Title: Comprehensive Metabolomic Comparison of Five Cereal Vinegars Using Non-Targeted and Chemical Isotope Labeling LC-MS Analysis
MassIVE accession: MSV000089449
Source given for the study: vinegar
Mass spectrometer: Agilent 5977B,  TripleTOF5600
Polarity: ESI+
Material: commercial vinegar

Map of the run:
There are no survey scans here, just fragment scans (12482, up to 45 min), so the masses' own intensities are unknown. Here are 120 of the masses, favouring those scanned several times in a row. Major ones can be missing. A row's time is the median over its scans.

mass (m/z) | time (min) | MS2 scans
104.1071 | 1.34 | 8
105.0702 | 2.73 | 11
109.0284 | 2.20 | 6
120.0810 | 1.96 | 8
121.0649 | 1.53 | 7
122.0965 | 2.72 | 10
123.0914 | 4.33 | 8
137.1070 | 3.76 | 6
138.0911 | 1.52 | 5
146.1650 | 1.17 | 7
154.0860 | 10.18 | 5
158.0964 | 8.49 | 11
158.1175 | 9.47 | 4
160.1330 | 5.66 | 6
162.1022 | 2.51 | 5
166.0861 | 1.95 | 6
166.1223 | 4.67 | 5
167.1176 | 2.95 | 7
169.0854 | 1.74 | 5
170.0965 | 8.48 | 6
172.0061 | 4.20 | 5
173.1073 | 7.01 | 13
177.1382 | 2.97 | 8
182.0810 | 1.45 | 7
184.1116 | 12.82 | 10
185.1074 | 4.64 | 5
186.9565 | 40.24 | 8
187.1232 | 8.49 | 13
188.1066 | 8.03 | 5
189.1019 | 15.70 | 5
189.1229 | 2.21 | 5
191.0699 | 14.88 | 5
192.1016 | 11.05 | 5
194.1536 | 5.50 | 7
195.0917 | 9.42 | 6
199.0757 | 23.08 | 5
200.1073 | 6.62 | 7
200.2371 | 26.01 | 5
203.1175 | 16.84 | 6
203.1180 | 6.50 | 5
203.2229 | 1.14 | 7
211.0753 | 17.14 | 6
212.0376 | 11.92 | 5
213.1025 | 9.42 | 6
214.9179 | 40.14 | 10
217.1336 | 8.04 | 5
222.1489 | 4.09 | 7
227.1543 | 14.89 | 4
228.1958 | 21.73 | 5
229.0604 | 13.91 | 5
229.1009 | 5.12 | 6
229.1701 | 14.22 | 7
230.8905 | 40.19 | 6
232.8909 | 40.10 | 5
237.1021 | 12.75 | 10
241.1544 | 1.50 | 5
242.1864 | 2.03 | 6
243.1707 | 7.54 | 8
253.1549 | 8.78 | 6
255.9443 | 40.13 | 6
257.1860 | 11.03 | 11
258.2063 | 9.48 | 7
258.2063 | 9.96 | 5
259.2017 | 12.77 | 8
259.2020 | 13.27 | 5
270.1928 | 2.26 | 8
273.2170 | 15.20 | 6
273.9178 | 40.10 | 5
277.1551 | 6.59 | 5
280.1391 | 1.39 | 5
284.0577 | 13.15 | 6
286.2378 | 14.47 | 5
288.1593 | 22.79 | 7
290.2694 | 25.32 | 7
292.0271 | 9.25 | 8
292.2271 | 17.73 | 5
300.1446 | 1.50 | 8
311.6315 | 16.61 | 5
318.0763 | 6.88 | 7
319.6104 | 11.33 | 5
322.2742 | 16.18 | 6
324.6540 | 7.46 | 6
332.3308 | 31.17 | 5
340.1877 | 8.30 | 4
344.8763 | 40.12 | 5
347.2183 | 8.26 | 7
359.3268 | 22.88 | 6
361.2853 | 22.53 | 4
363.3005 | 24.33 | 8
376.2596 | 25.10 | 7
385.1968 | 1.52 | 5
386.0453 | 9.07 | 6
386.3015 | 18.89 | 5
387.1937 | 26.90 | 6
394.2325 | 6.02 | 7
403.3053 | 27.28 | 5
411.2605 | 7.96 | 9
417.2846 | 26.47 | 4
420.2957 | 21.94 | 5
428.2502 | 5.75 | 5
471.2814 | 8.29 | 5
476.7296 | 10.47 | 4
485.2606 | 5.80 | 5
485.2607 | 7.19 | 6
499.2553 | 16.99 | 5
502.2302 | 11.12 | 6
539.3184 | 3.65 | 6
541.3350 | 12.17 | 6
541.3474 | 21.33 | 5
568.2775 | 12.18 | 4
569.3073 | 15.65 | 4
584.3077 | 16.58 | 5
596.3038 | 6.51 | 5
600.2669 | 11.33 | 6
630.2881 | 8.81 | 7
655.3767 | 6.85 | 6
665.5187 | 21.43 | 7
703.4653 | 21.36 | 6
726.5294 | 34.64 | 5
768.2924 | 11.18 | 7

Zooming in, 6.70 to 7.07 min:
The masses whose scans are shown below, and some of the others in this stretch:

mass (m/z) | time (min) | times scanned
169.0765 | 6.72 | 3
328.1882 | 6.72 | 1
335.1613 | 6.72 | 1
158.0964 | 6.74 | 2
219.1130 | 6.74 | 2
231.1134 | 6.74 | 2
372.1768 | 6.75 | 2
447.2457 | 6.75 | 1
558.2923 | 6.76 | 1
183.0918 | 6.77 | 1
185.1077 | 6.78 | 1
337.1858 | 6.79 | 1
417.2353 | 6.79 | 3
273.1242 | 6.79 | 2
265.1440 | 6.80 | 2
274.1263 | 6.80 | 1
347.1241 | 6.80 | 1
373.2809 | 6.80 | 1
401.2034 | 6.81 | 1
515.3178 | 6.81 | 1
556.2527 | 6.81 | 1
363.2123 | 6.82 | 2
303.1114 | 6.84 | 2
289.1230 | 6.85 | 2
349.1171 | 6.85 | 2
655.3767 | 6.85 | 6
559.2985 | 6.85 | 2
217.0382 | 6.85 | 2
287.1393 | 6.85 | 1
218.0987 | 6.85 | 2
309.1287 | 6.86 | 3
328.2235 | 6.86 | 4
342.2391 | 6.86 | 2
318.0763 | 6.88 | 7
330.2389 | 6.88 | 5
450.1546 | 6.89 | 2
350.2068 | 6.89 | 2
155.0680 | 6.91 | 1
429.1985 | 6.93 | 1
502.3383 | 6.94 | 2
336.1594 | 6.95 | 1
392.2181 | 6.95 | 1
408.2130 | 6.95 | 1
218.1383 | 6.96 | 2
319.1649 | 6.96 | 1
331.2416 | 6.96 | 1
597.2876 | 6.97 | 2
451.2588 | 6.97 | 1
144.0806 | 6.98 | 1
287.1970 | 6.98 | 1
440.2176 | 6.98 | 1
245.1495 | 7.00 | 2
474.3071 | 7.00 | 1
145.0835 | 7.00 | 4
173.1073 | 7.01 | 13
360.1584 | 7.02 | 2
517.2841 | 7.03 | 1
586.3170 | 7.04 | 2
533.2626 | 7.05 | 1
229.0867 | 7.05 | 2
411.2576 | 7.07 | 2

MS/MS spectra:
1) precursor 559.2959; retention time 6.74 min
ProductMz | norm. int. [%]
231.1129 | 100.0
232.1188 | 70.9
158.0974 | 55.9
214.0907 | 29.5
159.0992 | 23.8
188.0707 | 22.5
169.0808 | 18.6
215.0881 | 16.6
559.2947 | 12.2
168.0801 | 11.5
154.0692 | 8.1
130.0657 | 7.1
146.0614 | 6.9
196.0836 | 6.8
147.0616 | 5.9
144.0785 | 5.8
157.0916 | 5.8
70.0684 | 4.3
By mass alone: 158.0974 C11H12N+, 130.0657 C9H8N+.

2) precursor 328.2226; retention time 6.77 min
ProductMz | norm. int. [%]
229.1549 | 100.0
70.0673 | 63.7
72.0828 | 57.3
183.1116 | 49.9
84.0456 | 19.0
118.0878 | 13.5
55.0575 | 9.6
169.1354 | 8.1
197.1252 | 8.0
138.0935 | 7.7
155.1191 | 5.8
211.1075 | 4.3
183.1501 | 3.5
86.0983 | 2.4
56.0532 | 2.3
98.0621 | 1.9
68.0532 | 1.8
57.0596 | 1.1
The ion is C16H30N3O4+. This scan alone may not settle the call.

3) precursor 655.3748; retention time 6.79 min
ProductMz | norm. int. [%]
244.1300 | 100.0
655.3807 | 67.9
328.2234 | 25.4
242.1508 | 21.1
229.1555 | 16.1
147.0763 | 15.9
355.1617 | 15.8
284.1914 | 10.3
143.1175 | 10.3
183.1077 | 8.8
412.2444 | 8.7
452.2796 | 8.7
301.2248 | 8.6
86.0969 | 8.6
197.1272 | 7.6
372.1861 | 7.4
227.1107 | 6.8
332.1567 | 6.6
C29H51N8O9+; most likely C29H50N8O9 as [M+H]+. No structure assigned. This scan alone may not settle the call. (p = 0.90).
Fragment ions:
  86.0969: C5H12N+
  143.1175: C7H15N2O+
  147.0763: C5H11N2O3+
  229.1555: C11H21N2O3+
  242.1508: C11H20N3O3+
  301.2248: C14H29N4O3+
  332.1567: C12H22N5O6+
  372.1861: C10H26N7O8+
  655.3807: C29H51N8O9+ (precursor)

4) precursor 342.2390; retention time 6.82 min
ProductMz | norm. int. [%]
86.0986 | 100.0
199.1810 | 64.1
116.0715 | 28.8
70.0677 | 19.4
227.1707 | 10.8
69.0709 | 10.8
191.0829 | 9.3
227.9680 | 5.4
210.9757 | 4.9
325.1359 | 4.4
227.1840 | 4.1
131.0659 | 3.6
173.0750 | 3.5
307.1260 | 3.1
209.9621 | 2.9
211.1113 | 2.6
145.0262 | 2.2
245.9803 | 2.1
The ion is C17H32N3O4+. This scan alone may not settle the call. Much of the strong signal is not assigned to this ion.

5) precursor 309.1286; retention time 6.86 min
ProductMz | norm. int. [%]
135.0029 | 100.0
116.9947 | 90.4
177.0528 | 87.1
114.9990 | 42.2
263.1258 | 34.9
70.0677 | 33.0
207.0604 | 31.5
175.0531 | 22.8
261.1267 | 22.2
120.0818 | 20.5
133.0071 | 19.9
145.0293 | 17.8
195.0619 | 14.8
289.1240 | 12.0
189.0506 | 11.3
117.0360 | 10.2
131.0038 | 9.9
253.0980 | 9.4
Mass differences fit HF to 289.1240, CH4S to 261.1267. By mass alone: 120.0818 C8H10N+. Possible markers: 120.0818 (phenylalanine immonium).

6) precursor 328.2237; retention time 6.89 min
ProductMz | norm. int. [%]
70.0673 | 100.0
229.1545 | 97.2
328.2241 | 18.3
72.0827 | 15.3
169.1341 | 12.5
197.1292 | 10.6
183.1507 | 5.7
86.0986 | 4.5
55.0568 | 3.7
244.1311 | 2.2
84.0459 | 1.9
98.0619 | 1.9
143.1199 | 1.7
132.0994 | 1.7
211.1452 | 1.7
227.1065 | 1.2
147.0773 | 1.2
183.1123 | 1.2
The ion is C16H30N3O4+. (p = 1.00). Likely class: Carboxylic acids and derivatives.
Fragment ions:
  169.1341: C9H17N2O+
  183.1507: C10H19N2O+
  197.1292: C10H17N2O2+
  229.1545: C11H21N2O3+
  328.2241: C16H30N3O4+ (precursor)

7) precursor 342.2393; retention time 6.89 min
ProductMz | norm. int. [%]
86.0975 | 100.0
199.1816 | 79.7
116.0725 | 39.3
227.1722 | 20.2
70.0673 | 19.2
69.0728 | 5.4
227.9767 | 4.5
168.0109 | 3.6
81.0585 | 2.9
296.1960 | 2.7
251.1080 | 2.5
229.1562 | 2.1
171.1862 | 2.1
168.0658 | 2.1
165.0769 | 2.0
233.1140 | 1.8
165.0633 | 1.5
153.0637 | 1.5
C17H32N3O4+; most likely C17H31N3O4 as [M+H]+. No structure assigned. This scan alone may not settle the call. (p = 0.90).
Fragment ions:
  86.0975: C5H12N+
  199.1816: C11H23N2O+

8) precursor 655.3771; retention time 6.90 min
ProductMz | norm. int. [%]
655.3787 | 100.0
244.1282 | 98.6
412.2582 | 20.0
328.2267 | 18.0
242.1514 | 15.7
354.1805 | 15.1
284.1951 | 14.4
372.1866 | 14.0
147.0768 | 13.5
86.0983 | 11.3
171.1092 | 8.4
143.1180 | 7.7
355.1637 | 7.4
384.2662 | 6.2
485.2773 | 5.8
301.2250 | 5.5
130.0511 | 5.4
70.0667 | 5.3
C29H51N8O9+; most likely C29H50N8O9 as [M+H]+. No structure assigned. (p = 0.92). Likely class: Polypeptides. This scan alone may not settle the call.
Fragment ions:
  130.0511: C5H8NO3+
  143.1180: C7H15N2O+
  147.0768: C5H11N2O3+
  242.1514: C11H20N3O3+
  284.1951: C9H26N5O5+
  301.2250: C14H29N4O3+
  384.2662: C23H34N3O2+
  655.3787: C29H51N8O9+ (precursor)

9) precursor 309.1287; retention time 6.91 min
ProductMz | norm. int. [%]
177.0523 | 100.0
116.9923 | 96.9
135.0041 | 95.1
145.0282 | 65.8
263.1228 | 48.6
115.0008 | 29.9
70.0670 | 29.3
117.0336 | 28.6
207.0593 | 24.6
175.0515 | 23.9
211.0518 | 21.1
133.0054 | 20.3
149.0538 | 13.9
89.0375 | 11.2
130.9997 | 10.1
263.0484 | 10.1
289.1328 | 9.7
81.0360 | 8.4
Mass differences fit CH2O2 to 263.1228.

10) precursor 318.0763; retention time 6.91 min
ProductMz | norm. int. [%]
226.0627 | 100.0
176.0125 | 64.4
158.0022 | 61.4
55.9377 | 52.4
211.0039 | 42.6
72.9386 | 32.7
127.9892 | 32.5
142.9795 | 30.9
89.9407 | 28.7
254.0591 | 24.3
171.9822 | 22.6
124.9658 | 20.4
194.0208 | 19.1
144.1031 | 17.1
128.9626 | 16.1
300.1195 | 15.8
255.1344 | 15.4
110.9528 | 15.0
By mass alone: 144.1031 C7H14NO2+.

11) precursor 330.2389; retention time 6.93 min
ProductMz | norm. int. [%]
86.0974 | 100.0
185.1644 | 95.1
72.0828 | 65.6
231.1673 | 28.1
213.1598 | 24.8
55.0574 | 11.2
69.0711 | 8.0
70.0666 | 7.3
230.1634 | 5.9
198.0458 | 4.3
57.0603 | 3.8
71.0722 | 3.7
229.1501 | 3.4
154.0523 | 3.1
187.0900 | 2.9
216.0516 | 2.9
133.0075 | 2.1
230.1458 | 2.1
C16H32N3O4+; most likely C16H31N3O4 as [M+H]+. No structure assigned. (p = 0.97).
Fragment ions:
  69.0711: C5H9+
  86.0974: C5H12N+
  185.1644: C10H21N2O+
  213.1598: C11H21N2O2+
Chance of each structure for C16H31N3O4 [M+H]+:
  Leu-Val-Val, CC(C)CC(N)C(=O)NC(C(=O)NC(C(=O)O)C(C)C)C(C)C, p=11%
  Ile-Val-Val, CCC(C)C(N)C(=O)NC(C(=O)NC(C(=O)O)C(C)C)C(C)C, p=5%
  Val-Ile-Val, CCC(C)C(NC(=O)C(N)C(C)C)C(=O)NC(C(=O)O)C(C)C, p=5%
  Val-Leu-Val, CC(C)CC(NC(=O)C(N)C(C)C)C(=O)NC(C(=O)O)C(C)C, p=3%
  none of these, p=76%

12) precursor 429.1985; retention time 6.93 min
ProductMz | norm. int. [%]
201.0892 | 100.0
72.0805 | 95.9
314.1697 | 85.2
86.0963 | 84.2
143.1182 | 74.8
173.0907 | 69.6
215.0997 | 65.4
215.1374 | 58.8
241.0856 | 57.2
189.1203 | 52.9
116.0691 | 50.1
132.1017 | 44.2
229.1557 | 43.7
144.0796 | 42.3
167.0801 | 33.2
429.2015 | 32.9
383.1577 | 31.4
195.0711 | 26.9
Mass differences fit C2H6O to 383.1577. By mass alone: 86.0963 C5H12N+, 72.0805 C4H10N+. Possible markers: 86.0963 (leucine or isoleucine immonium).

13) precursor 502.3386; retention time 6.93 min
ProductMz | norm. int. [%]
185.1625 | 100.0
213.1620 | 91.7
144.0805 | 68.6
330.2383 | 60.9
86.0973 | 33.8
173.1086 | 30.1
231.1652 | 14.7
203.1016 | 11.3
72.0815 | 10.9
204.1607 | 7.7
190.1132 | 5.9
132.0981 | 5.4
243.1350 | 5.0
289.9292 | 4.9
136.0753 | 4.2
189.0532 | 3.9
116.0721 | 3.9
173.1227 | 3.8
By mass alone: 86.0973 C5H12N+, 72.0815 C4H10N+. Possible markers: 86.0973 (leucine or isoleucine immonium).

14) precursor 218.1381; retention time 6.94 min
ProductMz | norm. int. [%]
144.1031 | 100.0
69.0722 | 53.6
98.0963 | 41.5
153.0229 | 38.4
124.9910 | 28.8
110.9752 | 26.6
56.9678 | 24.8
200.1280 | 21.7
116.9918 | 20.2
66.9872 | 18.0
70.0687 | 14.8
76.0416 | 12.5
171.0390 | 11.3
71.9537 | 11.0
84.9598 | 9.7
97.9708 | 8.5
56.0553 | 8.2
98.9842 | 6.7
The ion is C10H20NO4+. Much of the strong signal is not assigned to this ion.

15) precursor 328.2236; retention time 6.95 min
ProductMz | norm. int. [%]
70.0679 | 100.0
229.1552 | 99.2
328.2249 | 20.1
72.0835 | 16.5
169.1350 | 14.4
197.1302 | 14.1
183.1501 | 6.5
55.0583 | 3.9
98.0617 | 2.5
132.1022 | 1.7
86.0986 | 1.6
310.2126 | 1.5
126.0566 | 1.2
The ion is C16H30N3O4+. (p = 1.00). Likely class: Carboxylic acids and derivatives.
Fragment ions:
  169.1350: C9H17N2O+
  183.1501: C10H19N2O+
  197.1302: C10H17N2O2+
  229.1552: C11H21N2O3+
  328.2249: C16H30N3O4+ (precursor)

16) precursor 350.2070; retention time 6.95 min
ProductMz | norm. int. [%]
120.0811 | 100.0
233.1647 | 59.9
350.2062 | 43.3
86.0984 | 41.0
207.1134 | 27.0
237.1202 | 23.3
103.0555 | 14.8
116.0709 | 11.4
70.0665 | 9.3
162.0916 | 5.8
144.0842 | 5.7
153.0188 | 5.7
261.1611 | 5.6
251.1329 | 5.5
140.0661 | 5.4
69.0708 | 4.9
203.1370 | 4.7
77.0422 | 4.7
[M+H]+ of C18H27N3O4; a weak lead is Phe-Ile-Ala, CCC(C)C(NC(=O)C(N)Cc1ccccc1)C(=O)NC(C)C(=O)O or something close to it. (p = 0.51). Likely class: Polypeptides.
Fragment ions:
  69.0708: C5H9+
  70.0665: C4H8N+
  103.0555: C8H7+
  116.0709: C5H10NO2+
  120.0811: C8H10N+
  153.0188: C7H5O4+
  162.0916: C10H12NO+
  207.1134: C11H15N2O2+
  233.1647: C14H21N2O+
  261.1611: C15H21N2O2+
  350.2062: C18H28N3O4+ (precursor)
Chance of each structure for C18H27N3O4 [M+H]+:
  Phe-Ile-Ala, CCC(C)C(NC(=O)C(N)Cc1ccccc1)C(=O)NC(C)C(=O)O, p=3%
  Leu-Phe-Ala, CC(C)CC(N)C(=O)NC(Cc1ccccc1)C(=O)NC(C)C(=O)O, p=3%
  Ile-Phe-Ala, CCC(C)C(N)C(=O)NC(Cc1ccccc1)C(=O)NC(C)C(=O)O, p=3%
  Phe-Ala-Ile, CCC(C)C(NC(=O)C(C)NC(=O)C(N)Cc1ccccc1)C(=O)O, p=3%
  none of these, p=88%

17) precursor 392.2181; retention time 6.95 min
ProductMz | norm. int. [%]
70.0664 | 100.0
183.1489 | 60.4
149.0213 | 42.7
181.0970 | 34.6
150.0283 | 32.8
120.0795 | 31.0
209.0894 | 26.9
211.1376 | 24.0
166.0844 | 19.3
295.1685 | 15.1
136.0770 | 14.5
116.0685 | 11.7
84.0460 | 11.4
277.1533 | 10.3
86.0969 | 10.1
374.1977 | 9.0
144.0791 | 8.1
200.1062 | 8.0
By mass alone: 136.0770 C8H10NO+, 86.0969 C5H12N+, 70.0664 C4H8N+. Possible markers: 70.0664 (proline immonium).

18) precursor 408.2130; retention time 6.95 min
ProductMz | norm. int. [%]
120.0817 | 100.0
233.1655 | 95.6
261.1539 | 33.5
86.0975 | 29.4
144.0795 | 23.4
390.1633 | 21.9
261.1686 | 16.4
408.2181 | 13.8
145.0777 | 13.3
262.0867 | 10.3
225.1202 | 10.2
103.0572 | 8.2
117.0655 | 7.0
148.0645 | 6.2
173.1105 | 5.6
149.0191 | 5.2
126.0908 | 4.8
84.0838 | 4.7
C20H30N3O6+; most likely C20H29N3O6 as [M+H]+. No structure assigned. (p = 0.82).
Fragment ions:
  86.0975: C5H12N+
  117.0655: C4H9N2O2+
  120.0817: C8H10N+
  126.0908: C7H12NO+
  149.0191: C3H5N2O5+
  233.1655: C14H21N2O+
  262.0867: C17H12NO2+
  408.2181: C20H30N3O6+ (precursor)
Chance of each structure for C20H29N3O6 [M+H]+:
  Phe-Leu-Glu, CC(C)CC(NC(=O)C(N)Cc1ccccc1)C(=O)NC(CCC(=O)O)C(=O)O, p=13%
  Phe-Ile-Glu, CCC(C)C(NC(=O)C(N)Cc1ccccc1)C(=O)NC(CCC(=O)O)C(=O)O, p=12%
  Leu-Phe-Glu, CC(C)CC(N)C(=O)NC(Cc1ccccc1)C(=O)NC(CCC(=O)O)C(=O)O, p=10%
  none of these, p=65%

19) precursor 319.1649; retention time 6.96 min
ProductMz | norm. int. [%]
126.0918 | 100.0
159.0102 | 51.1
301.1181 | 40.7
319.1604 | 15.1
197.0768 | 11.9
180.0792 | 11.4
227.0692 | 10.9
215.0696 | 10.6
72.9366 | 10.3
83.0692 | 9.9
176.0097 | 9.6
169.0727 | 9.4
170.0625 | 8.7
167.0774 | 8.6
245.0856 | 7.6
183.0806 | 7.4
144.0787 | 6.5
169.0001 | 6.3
Ion formula probably C17H23N2O4+.

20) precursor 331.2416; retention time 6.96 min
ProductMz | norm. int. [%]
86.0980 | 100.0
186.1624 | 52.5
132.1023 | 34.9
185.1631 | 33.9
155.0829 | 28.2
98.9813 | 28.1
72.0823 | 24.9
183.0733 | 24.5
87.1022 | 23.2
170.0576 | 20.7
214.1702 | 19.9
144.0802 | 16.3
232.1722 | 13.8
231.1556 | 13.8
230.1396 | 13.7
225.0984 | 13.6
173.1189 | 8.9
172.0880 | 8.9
Not annotated.

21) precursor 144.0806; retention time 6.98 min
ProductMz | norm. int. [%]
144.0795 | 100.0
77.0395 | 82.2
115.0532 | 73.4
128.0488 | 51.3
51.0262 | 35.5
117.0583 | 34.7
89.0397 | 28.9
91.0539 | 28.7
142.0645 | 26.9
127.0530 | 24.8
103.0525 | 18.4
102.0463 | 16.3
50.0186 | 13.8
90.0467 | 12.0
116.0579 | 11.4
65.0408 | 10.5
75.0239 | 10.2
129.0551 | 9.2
By mass alone: 91.0539 C7H7+, 89.0397 C7H5+, 77.0395 C6H5+. Possible markers: 91.0539 (benzyl or tropylium).

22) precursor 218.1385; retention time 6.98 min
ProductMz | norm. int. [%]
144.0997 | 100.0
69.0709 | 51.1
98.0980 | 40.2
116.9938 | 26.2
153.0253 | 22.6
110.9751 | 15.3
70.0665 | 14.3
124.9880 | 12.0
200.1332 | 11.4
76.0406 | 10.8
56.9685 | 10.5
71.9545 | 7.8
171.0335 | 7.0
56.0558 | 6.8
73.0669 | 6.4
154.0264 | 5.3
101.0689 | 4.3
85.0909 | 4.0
The ion is C10H20NO4+. Much of the strong signal is not assigned to this ion.

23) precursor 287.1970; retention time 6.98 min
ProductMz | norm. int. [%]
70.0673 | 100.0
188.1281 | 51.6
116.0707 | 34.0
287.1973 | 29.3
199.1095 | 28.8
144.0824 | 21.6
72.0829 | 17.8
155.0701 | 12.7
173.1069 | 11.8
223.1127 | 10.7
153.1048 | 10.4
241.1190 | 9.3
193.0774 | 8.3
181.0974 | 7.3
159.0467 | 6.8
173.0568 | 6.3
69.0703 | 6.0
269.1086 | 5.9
By mass alone: 116.0707 C5H10NO2+, 69.0703 C5H9+.

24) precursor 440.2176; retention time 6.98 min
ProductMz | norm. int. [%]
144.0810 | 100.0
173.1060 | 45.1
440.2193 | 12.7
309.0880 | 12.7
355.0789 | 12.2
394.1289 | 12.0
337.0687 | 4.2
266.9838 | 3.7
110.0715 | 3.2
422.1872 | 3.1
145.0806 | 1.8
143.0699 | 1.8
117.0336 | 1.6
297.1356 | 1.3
Formula candidates: C24H30N3O5+ 0.47. By mass alone: 144.0810 C10H10N+.

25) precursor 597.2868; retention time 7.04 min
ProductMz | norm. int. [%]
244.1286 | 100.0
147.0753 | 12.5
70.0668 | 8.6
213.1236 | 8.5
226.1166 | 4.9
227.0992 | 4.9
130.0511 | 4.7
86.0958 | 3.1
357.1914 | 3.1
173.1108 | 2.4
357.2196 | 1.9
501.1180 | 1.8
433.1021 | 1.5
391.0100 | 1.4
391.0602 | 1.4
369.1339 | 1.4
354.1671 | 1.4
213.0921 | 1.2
C26H41N6O10+; most likely C26H40N6O10 as [M+H]+. No structure assigned. This scan alone may not settle the call. (p = 0.86).
Fragment ions:
  130.0511: C5H8NO3+
  213.1236: C10H17N2O3+
  227.0992: C5H15N4O6+

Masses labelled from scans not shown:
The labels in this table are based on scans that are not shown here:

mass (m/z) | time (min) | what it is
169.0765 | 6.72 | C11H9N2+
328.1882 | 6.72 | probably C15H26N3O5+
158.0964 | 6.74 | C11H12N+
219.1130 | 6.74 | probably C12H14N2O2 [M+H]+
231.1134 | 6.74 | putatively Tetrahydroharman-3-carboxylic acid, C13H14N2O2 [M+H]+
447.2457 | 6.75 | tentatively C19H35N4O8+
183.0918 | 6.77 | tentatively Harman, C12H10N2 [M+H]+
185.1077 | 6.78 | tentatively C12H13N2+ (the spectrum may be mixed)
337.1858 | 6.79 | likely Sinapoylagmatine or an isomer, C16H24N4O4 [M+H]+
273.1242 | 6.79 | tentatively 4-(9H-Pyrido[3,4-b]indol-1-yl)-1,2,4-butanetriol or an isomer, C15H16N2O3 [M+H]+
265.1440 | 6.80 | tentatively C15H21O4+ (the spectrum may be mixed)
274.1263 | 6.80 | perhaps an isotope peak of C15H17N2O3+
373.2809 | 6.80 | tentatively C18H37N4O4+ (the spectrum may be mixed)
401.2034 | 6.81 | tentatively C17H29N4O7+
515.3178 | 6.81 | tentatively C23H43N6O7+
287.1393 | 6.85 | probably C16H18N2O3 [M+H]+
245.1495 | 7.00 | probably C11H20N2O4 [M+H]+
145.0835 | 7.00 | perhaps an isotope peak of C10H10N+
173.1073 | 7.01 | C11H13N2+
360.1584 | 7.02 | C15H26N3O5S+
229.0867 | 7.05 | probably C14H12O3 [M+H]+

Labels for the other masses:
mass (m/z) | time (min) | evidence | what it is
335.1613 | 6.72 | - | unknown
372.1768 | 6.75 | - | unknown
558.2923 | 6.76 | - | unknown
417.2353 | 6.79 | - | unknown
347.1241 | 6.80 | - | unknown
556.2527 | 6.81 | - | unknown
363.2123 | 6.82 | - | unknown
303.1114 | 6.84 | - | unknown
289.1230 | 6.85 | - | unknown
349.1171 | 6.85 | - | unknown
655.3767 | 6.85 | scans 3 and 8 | probably C29H50N8O9 [M+H]+
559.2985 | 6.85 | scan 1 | unknown
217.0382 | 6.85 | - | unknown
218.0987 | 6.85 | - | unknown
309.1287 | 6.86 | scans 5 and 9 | unknown
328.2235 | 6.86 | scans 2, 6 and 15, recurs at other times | probably C16H30N3O4+ (perhaps background, or a peak's tail)
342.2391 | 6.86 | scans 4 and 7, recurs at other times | probably C17H31N3O4 [M+H]+ (perhaps background, or a peak's tail)
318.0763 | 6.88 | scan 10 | unknown
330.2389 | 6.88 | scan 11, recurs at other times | probably C16H31N3O4 [M+H]+ (perhaps background, or a peak's tail)
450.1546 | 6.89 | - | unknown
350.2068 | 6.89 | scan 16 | tentatively Phe-Ile-Ala or an isomer, C18H27N3O4 [M+H]+
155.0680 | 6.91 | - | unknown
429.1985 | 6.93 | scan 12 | unknown
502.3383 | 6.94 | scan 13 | unknown
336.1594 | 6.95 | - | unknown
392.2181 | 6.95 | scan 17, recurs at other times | unknown (perhaps background, or a peak's tail)
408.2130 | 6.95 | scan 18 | probably C20H29N3O6 [M+H]+
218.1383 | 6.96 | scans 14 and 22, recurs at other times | probably C10H20NO4+ (the spectrum may be mixed) (perhaps background, or a peak's tail)
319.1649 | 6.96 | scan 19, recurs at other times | tentatively C17H23N2O4+ (perhaps background, or a peak's tail)
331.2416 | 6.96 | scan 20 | unknown
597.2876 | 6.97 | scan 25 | probably C26H40N6O10 [M+H]+
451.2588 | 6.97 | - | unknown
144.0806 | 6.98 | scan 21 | unknown
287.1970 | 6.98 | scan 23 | unknown
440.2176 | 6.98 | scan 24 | unknown
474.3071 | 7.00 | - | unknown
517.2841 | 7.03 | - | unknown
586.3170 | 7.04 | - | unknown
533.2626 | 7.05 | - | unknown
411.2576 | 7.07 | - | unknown